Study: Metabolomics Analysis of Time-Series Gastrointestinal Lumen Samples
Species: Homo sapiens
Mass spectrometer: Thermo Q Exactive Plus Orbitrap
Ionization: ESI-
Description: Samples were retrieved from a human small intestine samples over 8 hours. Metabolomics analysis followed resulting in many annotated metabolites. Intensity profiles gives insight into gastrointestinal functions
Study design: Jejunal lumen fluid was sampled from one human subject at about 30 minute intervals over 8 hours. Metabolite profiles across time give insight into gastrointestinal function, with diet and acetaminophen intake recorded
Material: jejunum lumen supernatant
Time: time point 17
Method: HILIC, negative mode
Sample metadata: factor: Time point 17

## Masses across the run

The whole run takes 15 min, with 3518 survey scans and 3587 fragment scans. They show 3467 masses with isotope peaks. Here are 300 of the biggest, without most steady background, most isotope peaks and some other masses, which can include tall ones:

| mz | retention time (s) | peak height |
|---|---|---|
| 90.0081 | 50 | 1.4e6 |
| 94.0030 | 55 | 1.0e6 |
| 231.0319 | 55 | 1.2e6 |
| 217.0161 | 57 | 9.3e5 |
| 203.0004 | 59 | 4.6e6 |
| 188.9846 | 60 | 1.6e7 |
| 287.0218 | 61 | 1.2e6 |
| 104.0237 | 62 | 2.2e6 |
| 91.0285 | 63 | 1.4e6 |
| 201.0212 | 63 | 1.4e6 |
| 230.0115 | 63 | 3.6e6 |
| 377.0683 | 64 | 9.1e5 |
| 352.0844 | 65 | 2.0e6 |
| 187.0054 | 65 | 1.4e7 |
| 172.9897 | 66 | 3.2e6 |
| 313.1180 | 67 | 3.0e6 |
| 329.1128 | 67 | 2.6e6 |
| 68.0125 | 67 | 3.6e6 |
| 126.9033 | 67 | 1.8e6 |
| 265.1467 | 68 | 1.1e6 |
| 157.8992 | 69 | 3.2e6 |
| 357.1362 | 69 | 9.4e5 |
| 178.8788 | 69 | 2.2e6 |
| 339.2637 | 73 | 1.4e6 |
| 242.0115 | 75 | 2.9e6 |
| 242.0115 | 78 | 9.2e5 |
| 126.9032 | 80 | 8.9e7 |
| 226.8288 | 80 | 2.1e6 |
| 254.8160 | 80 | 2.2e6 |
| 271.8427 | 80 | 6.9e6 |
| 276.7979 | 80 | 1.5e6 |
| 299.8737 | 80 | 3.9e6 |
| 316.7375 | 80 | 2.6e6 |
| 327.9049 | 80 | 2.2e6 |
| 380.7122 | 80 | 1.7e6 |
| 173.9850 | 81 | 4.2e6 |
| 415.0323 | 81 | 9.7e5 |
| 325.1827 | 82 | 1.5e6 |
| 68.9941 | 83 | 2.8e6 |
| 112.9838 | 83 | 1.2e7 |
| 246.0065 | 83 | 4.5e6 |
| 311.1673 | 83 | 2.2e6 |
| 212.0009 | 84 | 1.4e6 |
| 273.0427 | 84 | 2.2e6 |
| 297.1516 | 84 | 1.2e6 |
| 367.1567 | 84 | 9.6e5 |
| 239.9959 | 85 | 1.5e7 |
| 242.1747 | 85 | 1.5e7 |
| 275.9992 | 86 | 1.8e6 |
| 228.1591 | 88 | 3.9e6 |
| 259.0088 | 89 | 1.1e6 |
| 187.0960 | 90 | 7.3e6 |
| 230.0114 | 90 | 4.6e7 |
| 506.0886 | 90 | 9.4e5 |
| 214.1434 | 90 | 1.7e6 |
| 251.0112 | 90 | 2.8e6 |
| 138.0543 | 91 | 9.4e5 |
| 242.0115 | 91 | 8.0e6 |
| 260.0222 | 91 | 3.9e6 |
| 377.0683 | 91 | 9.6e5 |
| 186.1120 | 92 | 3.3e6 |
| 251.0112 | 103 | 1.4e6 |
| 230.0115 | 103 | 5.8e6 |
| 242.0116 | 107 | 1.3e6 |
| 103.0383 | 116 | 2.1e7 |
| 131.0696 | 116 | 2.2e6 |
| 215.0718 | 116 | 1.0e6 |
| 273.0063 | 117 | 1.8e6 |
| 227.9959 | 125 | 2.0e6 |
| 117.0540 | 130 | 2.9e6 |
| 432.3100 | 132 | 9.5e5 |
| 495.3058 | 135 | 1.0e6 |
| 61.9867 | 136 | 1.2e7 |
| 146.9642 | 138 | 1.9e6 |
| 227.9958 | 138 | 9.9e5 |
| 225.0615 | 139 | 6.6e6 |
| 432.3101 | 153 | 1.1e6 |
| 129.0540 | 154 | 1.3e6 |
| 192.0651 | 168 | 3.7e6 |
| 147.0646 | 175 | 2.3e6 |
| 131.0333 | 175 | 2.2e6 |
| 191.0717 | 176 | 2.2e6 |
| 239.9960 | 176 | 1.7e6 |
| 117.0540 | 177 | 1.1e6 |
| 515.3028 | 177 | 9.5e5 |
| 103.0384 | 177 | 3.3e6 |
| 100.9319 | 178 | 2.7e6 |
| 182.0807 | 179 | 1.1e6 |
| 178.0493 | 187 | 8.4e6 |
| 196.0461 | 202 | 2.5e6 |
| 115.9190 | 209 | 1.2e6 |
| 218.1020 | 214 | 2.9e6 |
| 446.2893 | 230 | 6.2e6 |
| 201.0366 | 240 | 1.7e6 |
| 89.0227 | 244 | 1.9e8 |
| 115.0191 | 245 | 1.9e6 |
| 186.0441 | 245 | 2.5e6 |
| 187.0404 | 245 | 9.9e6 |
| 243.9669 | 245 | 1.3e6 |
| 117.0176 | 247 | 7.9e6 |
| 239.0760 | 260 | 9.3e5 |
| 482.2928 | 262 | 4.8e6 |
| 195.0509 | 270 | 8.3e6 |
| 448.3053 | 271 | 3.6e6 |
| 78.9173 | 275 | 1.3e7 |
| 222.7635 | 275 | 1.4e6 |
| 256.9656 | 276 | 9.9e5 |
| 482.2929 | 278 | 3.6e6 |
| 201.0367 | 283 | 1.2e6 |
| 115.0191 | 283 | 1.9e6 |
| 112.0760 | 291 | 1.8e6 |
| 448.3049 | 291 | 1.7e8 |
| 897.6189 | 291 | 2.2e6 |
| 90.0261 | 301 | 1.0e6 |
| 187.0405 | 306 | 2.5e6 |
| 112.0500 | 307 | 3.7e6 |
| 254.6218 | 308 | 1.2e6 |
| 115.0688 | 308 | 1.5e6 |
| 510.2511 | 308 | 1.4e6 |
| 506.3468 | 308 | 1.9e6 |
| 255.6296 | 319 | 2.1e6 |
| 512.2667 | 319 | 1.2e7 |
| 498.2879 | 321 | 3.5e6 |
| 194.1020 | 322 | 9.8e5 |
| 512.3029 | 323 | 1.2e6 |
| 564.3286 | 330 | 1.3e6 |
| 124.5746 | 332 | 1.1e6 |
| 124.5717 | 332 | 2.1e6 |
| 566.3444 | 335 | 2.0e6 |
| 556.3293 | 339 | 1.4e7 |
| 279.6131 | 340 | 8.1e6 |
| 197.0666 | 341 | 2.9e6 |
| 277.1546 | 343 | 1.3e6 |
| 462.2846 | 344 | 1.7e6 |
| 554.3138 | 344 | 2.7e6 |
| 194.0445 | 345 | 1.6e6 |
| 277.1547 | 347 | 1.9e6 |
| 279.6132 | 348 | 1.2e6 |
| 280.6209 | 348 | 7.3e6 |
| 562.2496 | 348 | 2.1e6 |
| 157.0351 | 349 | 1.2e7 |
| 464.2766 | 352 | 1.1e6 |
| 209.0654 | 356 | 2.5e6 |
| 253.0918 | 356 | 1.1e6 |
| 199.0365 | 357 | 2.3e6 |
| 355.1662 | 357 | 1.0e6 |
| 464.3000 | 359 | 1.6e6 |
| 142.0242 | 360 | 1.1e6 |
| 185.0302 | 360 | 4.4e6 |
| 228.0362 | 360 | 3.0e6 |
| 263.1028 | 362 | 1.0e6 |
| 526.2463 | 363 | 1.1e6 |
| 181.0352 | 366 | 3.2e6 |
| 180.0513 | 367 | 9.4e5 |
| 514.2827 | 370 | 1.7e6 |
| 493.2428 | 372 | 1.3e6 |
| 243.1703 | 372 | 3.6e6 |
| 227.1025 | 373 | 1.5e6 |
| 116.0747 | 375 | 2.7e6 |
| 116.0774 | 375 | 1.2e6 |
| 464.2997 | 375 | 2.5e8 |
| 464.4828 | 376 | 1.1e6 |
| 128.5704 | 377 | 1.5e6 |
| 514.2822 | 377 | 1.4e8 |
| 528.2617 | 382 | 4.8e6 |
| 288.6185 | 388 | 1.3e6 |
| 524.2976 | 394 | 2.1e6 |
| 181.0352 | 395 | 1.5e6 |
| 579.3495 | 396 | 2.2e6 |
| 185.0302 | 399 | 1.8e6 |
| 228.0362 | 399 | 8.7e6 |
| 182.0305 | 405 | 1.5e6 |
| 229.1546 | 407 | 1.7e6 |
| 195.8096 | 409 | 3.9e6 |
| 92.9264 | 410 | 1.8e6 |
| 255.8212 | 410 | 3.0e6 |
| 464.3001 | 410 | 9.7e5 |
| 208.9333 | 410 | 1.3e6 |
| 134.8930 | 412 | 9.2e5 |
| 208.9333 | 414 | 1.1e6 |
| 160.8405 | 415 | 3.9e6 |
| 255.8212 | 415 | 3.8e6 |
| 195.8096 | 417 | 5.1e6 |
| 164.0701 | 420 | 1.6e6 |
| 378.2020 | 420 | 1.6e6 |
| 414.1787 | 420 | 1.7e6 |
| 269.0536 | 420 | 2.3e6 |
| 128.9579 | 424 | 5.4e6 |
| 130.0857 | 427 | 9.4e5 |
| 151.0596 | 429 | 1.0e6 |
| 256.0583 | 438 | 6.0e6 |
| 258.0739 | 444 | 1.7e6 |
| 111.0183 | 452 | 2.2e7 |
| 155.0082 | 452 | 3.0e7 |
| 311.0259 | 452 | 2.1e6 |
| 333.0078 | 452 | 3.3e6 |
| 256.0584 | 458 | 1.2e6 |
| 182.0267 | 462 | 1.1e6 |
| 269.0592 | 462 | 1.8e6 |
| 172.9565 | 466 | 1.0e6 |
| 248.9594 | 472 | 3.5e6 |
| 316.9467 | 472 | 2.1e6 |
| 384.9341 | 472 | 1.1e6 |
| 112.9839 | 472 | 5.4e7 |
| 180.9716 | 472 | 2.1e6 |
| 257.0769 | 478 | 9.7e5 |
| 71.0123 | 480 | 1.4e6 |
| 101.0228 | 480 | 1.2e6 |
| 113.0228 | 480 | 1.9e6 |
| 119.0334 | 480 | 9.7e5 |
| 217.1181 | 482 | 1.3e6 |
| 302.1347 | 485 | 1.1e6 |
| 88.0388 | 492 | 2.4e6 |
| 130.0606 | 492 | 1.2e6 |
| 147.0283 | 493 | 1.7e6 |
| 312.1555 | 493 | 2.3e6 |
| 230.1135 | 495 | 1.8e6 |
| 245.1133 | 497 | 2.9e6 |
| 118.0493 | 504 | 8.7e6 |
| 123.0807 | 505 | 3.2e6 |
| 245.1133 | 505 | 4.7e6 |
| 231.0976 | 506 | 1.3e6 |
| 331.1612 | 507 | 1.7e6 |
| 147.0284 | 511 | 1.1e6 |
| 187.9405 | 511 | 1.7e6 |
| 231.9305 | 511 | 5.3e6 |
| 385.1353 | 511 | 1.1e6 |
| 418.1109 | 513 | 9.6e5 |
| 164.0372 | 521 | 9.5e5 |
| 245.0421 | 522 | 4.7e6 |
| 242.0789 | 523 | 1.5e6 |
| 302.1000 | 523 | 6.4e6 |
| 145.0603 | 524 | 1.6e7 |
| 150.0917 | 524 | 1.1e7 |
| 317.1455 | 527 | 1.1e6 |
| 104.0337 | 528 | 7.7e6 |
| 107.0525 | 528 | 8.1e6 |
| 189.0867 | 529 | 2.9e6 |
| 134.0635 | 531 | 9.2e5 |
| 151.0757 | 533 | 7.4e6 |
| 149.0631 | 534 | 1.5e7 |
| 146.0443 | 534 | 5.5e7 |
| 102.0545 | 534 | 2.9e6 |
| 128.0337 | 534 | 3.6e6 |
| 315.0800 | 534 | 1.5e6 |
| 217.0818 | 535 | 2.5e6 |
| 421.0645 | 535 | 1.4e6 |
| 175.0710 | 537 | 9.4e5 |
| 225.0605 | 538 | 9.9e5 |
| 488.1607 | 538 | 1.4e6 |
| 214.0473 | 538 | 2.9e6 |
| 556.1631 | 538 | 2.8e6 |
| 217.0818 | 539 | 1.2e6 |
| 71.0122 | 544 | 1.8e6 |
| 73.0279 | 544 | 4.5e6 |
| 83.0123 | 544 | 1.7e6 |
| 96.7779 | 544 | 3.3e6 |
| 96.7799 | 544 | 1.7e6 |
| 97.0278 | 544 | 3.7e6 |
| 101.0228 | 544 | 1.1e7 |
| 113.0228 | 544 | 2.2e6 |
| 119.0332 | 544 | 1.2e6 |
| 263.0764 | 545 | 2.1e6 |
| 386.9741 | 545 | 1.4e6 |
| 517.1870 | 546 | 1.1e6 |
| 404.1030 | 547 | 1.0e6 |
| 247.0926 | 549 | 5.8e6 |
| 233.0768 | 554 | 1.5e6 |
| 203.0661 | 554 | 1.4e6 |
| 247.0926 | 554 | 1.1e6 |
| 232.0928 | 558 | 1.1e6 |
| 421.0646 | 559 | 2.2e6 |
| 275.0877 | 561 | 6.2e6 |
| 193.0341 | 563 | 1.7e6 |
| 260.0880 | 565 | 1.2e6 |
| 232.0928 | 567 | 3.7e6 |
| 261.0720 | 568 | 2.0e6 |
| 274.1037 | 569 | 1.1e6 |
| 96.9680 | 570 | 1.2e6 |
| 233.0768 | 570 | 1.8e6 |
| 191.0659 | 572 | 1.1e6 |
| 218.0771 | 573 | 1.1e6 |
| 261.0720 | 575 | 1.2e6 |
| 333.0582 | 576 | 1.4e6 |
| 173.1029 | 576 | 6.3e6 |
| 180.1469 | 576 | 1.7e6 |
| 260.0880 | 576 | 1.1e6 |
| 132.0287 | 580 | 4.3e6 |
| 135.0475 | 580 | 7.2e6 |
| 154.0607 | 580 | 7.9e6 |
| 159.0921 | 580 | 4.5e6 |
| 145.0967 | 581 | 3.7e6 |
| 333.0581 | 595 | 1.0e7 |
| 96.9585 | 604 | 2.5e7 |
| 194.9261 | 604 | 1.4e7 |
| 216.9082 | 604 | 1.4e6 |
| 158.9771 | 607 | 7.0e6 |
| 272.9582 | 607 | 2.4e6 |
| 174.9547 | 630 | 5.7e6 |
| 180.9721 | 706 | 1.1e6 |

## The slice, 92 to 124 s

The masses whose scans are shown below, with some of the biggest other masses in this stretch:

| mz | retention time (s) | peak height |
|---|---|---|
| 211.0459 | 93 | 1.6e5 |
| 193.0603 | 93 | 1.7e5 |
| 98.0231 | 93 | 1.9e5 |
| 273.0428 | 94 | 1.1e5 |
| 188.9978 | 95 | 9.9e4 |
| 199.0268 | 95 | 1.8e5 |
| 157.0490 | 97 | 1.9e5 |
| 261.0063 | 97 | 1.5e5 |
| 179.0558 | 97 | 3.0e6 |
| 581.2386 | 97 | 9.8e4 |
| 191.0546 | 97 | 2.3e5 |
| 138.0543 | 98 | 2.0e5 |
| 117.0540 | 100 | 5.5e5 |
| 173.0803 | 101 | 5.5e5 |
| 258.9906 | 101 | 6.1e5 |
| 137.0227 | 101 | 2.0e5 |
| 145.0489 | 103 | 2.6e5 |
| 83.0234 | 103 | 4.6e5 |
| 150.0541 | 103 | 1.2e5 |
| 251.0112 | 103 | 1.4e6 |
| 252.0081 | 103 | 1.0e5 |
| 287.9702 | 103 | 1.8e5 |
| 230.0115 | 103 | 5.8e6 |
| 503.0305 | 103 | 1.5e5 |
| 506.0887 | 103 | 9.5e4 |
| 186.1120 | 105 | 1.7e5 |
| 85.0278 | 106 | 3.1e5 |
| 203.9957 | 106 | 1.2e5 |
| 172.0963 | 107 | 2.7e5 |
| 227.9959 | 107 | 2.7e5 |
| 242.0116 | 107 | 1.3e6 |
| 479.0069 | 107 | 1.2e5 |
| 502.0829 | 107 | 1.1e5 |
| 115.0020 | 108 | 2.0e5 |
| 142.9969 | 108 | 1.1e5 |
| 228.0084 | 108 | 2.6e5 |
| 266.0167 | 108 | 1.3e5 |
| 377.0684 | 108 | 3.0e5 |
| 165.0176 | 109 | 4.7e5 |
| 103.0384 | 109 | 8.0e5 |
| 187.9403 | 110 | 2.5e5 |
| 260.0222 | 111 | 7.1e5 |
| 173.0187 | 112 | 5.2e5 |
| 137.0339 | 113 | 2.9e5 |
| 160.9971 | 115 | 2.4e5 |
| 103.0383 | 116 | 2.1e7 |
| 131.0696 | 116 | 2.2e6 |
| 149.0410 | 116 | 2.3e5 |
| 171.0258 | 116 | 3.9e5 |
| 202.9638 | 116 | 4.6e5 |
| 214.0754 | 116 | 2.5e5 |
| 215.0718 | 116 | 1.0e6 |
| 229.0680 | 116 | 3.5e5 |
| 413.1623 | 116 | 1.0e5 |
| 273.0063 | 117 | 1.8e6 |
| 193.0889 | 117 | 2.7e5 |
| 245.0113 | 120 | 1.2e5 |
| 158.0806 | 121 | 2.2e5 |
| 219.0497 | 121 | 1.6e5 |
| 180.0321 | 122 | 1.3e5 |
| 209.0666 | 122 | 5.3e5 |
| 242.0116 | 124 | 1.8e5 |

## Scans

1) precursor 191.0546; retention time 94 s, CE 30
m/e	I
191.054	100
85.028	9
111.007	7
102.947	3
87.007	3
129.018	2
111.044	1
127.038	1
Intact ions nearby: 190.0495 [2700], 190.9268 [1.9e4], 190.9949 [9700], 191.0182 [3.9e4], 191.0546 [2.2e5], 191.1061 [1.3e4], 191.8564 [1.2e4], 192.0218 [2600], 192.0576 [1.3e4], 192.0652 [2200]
Fragments: 129.018 C5H5O4-, 111.007 C5H3O3-, 87.007 C3H3O3-, 85.028 C4H5O2-. Likely Quinic acid, O=C(O)C1(O)CC(O)C(O)C(O)C1 or a close isomer (C7H12O6, [M-H]-). Estimated probability 0.77.
Ranked candidates for C7H12O6 [M-H]-:
  Quinic acid, O=C(O)C1(O)CC(O)C(O)C(O)C1: 41%
  2,4,5-trihydroxy-6-methyloxane-2-carboxylic acid, CC1OC(O)(C(=O)O)CC(O)C1O: 5%
  other: 54%

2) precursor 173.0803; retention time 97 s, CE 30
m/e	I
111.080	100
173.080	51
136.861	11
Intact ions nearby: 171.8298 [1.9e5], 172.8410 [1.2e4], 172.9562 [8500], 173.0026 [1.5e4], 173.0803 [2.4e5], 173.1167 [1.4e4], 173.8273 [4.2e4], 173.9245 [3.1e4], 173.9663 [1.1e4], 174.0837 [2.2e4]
Likely Suberic acid, O=C(O)CCCCCCC(=O)O (C8H14O4, [M-H]-). Estimated probability 0.80.
Ranked candidates for C8H14O4 [M-H]-:
  Suberic acid, O=C(O)CCCCCCC(=O)O: 80%
  other: 20%

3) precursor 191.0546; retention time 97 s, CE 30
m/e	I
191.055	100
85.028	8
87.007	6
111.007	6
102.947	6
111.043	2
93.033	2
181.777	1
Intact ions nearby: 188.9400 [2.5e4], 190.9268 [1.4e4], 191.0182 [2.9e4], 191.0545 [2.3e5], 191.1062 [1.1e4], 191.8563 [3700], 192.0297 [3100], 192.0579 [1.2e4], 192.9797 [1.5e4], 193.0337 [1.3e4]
Likely Quinic acid, O=C(O)C1(O)CC(O)C(O)C(O)C1 or a close isomer (C7H12O6, [M-H]-). Estimated probability 0.83.
Ranked candidates for C7H12O6 [M-H]-:
  Quinic acid, O=C(O)C1(O)CC(O)C(O)C(O)C1: 39%
  other: 61%

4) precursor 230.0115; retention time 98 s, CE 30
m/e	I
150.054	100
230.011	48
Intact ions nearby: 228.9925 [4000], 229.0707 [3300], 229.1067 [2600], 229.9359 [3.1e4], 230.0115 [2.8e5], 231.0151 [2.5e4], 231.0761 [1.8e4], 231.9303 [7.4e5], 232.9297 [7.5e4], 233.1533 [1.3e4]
Likely formula C8H9NO5S ([M-H]-, ion C8H8NO5S-). Estimated probability 0.97.
Ranked candidates for C8H9NO5S [M-H]-:
  Paracetamol sulfate, CC(=O)Nc1ccc(OS(=O)(=O)O)cc1: 14%
  Benzeneacetamide-4-O-sulphate, NC(=O)Cc1ccc(OS(=O)(=O)O)cc1: 4%
  other: 82%

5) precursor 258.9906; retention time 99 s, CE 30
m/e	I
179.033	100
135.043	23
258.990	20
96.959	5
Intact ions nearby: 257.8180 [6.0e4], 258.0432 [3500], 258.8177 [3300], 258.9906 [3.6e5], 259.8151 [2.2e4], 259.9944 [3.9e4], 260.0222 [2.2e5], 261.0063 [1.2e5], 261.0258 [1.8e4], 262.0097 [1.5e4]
Fragment formulas: 179.033 C9H7O4-, 135.043 C8H7O2-. Likely formula C9H8O7S ([M-H]-, ion C9H7O7S-). Estimated probability 1.00.

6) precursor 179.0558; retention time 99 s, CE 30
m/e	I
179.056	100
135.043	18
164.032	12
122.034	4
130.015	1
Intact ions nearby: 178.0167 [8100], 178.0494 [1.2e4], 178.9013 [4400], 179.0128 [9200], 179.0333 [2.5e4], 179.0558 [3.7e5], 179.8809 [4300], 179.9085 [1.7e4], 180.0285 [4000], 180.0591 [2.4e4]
Likely formula C7H8N4O2 ([M-H]-, ion C7H7N4O2-). A better scan would help confirm this. Estimated probability 0.84.
Ranked candidates for C7H8N4O2 [M-H]-:
  Theophylline, Cn1c(=O)c2[nH]cnc2n(C)c1=O: 19%
  1,9-dimethyl-7H-purine-6,8-dione, Cn1cnc2c([nH]c(=O)n2C)c1=O: 7%
  Paraxanthine, Cn1c(O)nc2ncn(C)c2c1=O: 5%
  1,7-dimethyl-9H-purine-6,8-dione, Cn1cnc2[nH]c(=O)n(C)c2c1=O: 3%
  other: 66%

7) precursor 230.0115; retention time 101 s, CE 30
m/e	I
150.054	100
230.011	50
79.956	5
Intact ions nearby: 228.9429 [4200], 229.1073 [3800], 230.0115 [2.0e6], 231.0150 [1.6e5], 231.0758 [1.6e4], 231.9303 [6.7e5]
Best structure, with high confidence: Paracetamol sulfate, CC(=O)Nc1ccc(OS(=O)(=O)O)cc1 (C8H9NO5S, [M-H]-). Estimated probability 0.96.
Ranked candidates for C8H9NO5S [M-H]-:
  Paracetamol sulfate, CC(=O)Nc1ccc(OS(=O)(=O)O)cc1: 96%
  other: 4%

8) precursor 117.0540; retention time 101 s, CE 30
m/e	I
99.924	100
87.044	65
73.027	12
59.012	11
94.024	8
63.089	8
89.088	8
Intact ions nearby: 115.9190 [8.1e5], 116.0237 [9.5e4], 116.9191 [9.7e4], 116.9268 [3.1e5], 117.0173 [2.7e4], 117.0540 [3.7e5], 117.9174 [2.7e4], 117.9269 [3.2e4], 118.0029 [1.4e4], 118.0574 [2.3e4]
Fragments: 87.044 C4H7O2-, 73.027 C3H5O2-, 59.012 C2H3O2-. The ion is C5H9O3-. The spectrum may be mixed.

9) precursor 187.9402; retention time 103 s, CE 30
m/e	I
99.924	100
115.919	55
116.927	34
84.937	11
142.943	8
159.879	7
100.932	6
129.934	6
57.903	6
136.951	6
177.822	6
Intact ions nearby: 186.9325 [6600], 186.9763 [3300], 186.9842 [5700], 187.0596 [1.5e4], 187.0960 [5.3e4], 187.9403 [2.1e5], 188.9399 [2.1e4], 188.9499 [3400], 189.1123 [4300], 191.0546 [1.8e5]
Reads as inorganic or metal-containing ion. Estimated probability 0.80.

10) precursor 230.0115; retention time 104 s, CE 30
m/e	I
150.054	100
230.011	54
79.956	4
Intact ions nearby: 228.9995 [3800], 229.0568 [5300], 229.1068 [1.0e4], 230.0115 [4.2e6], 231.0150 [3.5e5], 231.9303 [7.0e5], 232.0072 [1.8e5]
Best structure, with high confidence: Paracetamol sulfate, CC(=O)Nc1ccc(OS(=O)(=O)O)cc1 (C8H9NO5S, [M-H]-). Estimated probability 0.96.
Ranked candidates for C8H9NO5S [M-H]-:
  Paracetamol sulfate, CC(=O)Nc1ccc(OS(=O)(=O)O)cc1: 96%
  other: 4%

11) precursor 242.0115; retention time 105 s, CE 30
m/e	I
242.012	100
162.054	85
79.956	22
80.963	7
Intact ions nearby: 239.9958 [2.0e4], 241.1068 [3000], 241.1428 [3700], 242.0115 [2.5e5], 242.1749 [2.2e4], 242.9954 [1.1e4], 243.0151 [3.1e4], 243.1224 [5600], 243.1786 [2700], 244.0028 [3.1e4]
Fragment formulas: 162.054 C9H8NO2-, 80.963 HO3S-. Likely formula C9H9NO5S ([M-H]-, ion C9H8NO5S-). Estimated probability 1.00.

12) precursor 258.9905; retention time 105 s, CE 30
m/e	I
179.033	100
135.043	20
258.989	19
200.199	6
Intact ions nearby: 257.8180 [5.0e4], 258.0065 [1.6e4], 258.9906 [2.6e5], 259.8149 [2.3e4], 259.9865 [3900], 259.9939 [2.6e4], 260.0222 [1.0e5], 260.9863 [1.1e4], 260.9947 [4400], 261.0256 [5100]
Likely formula C9H8O7S ([M-H]-, ion C9H7O7S-). Estimated probability 1.00.

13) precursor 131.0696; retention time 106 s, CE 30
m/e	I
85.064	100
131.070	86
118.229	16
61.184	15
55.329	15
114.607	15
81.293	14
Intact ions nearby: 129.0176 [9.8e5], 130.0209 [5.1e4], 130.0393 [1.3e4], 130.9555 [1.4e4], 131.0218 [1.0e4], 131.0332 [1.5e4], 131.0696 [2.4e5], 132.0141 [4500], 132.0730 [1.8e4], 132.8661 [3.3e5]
The ion is C6H11O3-. A better scan would help confirm this. Estimated probability 0.96.

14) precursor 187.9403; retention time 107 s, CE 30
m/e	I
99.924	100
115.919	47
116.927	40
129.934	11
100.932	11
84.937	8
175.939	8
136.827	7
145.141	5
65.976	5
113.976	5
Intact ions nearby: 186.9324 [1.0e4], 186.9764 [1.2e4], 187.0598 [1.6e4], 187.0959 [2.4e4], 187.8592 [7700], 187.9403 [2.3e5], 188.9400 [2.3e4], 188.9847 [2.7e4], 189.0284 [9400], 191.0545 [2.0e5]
Reads as inorganic or metal-containing ion. Estimated probability 0.80.

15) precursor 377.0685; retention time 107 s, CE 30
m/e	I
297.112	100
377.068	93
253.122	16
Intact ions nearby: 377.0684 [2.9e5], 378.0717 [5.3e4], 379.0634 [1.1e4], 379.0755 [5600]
Likely formula C18H18O7S ([M-H]-, ion C18H17O7S-). Estimated probability 0.99.
Ranked candidates for C18H18O7S [M-H]-:
  Enterolactone 3''-sulfate, O=C1OCC(Cc2cccc(OS(=O)(=O)O)c2)C1Cc1cccc(O)c1: 27%
  Enterolactone 3'-sulfate, O=C1OCC(Cc2cccc(O)c2)C1Cc1cccc(OS(=O)(=O)O)c1: 27%
  other: 46%

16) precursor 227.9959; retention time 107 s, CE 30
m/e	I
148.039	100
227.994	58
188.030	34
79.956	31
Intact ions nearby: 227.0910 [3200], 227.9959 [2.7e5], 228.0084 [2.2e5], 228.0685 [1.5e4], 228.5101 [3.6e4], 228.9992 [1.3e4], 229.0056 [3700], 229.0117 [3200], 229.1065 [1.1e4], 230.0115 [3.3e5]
Ion formula probably C8H6NO5S-. Estimated probability 0.72.
Ranked candidates for C8H7NO5S [M-H]-:
  Cc1nc2cc(S(=O)(=O)O)c(O)cc2o1 (in silico): 4%
  (5-hydroxy-1H-indol-6-yl) hydrogen sulfate, O=S(=O)(O)Oc1cc2[nH]ccc2cc1O: 4%
  5-methyl-2-oxo-3H-1,3-benzoxazole-6-sulfonic acid, Cc1cc2[nH]c(=O)oc2cc1S(=O)(=O)O: 3%
  other: 89%

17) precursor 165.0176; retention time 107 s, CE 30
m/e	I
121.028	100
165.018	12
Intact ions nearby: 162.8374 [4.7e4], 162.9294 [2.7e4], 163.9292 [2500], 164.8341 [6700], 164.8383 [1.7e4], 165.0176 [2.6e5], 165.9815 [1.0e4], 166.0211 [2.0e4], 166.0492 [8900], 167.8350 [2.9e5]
Likely formula C8H6O4 ([M-H]-, ion C8H5O4-). Estimated probability 0.95.

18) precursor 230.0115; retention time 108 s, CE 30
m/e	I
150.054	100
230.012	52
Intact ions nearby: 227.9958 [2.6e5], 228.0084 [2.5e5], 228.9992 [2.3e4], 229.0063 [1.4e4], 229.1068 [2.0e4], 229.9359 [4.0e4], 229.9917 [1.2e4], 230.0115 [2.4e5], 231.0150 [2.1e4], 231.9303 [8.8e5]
Likely formula C8H9NO5S ([M-H]-, ion C8H8NO5S-). Estimated probability 0.97.
Ranked candidates for C8H9NO5S [M-H]-:
  Paracetamol sulfate, CC(=O)Nc1ccc(OS(=O)(=O)O)cc1: 14%
  Benzeneacetamide-4-O-sulphate, NC(=O)Cc1ccc(OS(=O)(=O)O)cc1: 5%
  other: 81%

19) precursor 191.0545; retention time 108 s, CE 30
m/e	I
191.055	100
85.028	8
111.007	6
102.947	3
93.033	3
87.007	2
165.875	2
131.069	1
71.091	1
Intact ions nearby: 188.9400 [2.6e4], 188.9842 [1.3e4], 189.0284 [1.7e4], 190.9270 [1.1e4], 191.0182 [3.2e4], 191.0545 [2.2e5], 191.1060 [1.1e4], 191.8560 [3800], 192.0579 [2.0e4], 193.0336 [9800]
Fragments: 111.007 C5H3O3-, 93.033 C6H5O-, 87.007 C3H3O3-, 85.028 C4H5O2-. The ion is C7H11O6-. Estimated probability 1.00.

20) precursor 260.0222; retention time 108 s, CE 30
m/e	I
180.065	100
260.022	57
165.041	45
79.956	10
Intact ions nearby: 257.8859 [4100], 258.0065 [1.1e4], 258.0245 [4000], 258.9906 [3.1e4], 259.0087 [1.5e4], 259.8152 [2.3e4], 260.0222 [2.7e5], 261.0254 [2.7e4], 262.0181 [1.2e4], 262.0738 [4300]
Likely formula C9H11NO6S ([M-H]-, ion C9H10NO6S-). Estimated probability 1.00.
Ranked candidates for C9H11NO6S [M-H]-:
  (4-acetamido-2-methoxyphenyl) hydrogen sulfate, COc1cc(NC(C)=O)ccc1OS(=O)(=O)O: 33%
  other: 67%

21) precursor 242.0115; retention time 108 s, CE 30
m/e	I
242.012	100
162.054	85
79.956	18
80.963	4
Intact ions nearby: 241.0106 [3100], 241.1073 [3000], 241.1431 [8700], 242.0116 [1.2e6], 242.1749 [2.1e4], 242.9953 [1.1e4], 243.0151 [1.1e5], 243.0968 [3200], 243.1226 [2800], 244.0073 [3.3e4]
Assigned ions: 162.054 C9H8NO2-, 80.963 HO3S-. Likely formula C9H9NO5S ([M-H]-, ion C9H8NO5S-). Estimated probability 1.00. Class: Organic sulfuric acids and derivatives.

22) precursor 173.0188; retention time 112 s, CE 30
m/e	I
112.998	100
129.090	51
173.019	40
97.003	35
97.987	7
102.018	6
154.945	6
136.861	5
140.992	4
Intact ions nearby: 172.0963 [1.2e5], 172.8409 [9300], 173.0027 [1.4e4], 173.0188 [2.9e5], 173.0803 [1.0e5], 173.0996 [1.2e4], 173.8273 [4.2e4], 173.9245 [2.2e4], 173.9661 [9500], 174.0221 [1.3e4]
Ion formula probably C5H5N2O5-. Estimated probability 0.69.

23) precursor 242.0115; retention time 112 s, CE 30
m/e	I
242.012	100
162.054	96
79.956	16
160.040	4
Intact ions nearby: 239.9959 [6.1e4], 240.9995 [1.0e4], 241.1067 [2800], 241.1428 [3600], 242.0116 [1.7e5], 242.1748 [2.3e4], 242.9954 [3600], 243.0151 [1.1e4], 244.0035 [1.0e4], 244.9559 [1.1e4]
Assigned product ions: 162.054 C9H8NO2-, 160.040 C9H6NO2-. Likely formula C9H9NO5S ([M-H]-, ion C9H8NO5S-). Estimated probability 0.99.

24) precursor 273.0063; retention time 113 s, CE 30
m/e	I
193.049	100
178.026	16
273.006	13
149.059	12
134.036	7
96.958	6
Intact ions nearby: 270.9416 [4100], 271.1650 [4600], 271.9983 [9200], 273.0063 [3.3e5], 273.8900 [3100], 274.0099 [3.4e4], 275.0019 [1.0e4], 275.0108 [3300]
Assigned ions: 193.049 C10H9O4-, 149.059 C9H9O2-, 96.958 HO4S-. Likely formula C10H10O7S ([M-H]-, ion C10H9O7S-). Estimated probability 1.00.
Ranked candidates for C10H10O7S [M-H]-:
  ferulic acid 4-sulfate, COc1cc(C=CC(=O)O)ccc1OS(=O)(=O)O: 48%
  Isoferulic acid 3-sulfate, COc1ccc(C=CC(=O)O)cc1OS(=O)(=O)O: 9%
  other: 43%

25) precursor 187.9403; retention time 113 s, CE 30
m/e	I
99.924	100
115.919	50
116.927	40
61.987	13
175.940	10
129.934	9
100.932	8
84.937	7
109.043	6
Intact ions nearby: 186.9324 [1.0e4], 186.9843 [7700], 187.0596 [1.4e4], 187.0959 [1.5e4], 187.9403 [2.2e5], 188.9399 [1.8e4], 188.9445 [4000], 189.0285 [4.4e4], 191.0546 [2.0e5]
Reads as inorganic or metal-containing ion. Estimated probability 0.80.

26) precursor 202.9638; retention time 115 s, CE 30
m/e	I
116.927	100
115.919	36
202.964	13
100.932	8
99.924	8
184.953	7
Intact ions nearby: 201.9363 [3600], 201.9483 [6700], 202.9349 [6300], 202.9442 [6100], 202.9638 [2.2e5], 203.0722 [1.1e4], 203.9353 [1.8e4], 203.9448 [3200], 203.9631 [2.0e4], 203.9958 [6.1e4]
Reads as inorganic or metal-containing ion. Estimated probability 0.80.

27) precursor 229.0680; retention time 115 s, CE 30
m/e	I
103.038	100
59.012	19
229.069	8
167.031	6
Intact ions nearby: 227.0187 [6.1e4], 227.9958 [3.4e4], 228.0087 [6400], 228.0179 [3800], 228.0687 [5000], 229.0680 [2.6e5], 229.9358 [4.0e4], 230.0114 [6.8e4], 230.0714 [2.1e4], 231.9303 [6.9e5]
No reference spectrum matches. Formula: undetermined. By mass alone: 103.038 C4H7O3-, 59.012 C2H3O2-.

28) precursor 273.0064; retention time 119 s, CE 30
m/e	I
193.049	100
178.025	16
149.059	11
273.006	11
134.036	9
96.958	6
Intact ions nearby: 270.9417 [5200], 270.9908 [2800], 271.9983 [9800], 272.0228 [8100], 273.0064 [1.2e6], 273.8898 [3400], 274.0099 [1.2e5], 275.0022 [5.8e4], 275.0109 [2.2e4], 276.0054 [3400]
Assigned product ions: 193.049 C10H9O4-, 149.059 C9H9O2-, 96.958 HO4S-. Likely formula C10H10O7S ([M-H]-, ion C10H9O7S-). Estimated probability 1.00. Class: Cinnamic acids and derivatives.
Ranked candidates for C10H10O7S [M-H]-:
  ferulic acid 4-sulfate, COc1cc(C=CC(=O)O)ccc1OS(=O)(=O)O: 48%
  Isoferulic acid 3-sulfate, COc1ccc(C=CC(=O)O)cc1OS(=O)(=O)O: 9%
  other: 43%

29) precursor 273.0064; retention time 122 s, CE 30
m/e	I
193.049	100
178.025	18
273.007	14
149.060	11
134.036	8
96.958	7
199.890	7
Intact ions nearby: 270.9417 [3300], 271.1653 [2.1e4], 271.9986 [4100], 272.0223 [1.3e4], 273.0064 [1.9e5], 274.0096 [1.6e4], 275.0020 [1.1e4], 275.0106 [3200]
Likely formula C10H10O7S ([M-H]-, ion C10H9O7S-). Estimated probability 1.00. Class: Cinnamic acids and derivatives.
Ranked candidates for C10H10O7S [M-H]-:
  ferulic acid 4-sulfate, COc1cc(C=CC(=O)O)ccc1OS(=O)(=O)O: 48%
  Isoferulic acid 3-sulfate, COc1ccc(C=CC(=O)O)cc1OS(=O)(=O)O: 9%
  other: 43%

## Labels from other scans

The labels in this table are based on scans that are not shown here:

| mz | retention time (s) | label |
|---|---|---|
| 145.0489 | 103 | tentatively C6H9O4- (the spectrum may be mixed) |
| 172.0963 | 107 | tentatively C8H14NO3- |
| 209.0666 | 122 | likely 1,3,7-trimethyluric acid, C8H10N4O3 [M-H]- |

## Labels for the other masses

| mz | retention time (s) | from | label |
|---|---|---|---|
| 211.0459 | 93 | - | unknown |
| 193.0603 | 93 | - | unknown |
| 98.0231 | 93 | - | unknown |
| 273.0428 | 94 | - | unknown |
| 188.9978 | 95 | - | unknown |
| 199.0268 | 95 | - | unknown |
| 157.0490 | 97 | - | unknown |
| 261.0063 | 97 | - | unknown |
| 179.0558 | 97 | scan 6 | probably C7H8N4O2 [M-H]- |
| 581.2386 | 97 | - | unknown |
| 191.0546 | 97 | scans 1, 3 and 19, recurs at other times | likely Quinic acid or an isomer, C7H12O6 [M-H]- (perhaps background, or a peak's tail) |
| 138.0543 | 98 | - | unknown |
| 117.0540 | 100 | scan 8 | probably C5H9O3- (the spectrum may be mixed) |
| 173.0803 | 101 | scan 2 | likely Suberic acid, C8H14O4 [M-H]- |
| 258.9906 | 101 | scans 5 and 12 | probably C9H8O7S [M-H]- |
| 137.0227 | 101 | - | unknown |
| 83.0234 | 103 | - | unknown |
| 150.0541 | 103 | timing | probably an in-source fragment of the molecule that gives 230.0115 (Paracetamol sulfate) |
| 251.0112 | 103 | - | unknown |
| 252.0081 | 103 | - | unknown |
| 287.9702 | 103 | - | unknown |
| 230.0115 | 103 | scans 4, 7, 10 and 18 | Paracetamol sulfate, C8H9NO5S [M-H]- |
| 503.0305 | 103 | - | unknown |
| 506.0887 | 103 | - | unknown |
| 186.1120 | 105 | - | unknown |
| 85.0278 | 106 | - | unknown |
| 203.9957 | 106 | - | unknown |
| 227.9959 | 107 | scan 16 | tentatively C8H6NO5S- |
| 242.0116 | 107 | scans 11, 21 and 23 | probably C9H9NO5S [M-H]- |
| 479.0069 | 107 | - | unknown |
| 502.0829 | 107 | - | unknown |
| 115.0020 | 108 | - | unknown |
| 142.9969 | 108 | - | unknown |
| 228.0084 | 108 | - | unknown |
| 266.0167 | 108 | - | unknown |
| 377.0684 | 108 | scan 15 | probably C18H18O7S [M-H]- |
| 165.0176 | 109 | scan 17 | probably C8H6O4 [M-H]- |
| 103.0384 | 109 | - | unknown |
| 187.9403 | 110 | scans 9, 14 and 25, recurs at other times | probably an inorganic or metal-containing ion (perhaps background, or a peak's tail) |
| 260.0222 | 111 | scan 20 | probably C9H11NO6S [M-H]- |
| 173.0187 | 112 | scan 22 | tentatively C5H5N2O5- |
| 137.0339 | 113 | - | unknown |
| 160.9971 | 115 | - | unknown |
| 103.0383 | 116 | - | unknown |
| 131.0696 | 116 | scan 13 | probably C6H11O3- |
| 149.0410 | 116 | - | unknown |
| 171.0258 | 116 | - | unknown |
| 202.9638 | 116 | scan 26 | probably an inorganic or metal-containing ion |
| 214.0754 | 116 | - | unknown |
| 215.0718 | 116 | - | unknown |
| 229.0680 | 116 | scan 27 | unknown |
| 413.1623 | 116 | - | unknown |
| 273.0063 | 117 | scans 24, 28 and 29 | probably C10H10O7S [M-H]- |
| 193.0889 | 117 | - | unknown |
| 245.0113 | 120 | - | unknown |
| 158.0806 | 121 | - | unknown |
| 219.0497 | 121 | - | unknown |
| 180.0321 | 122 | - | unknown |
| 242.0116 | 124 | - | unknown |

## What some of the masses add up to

- At 103 s, 2 masses probably come from one molecule, Paracetamol sulfate (C8H9NO5S): 230.0115 [M-H]- and 150.0541 fragment.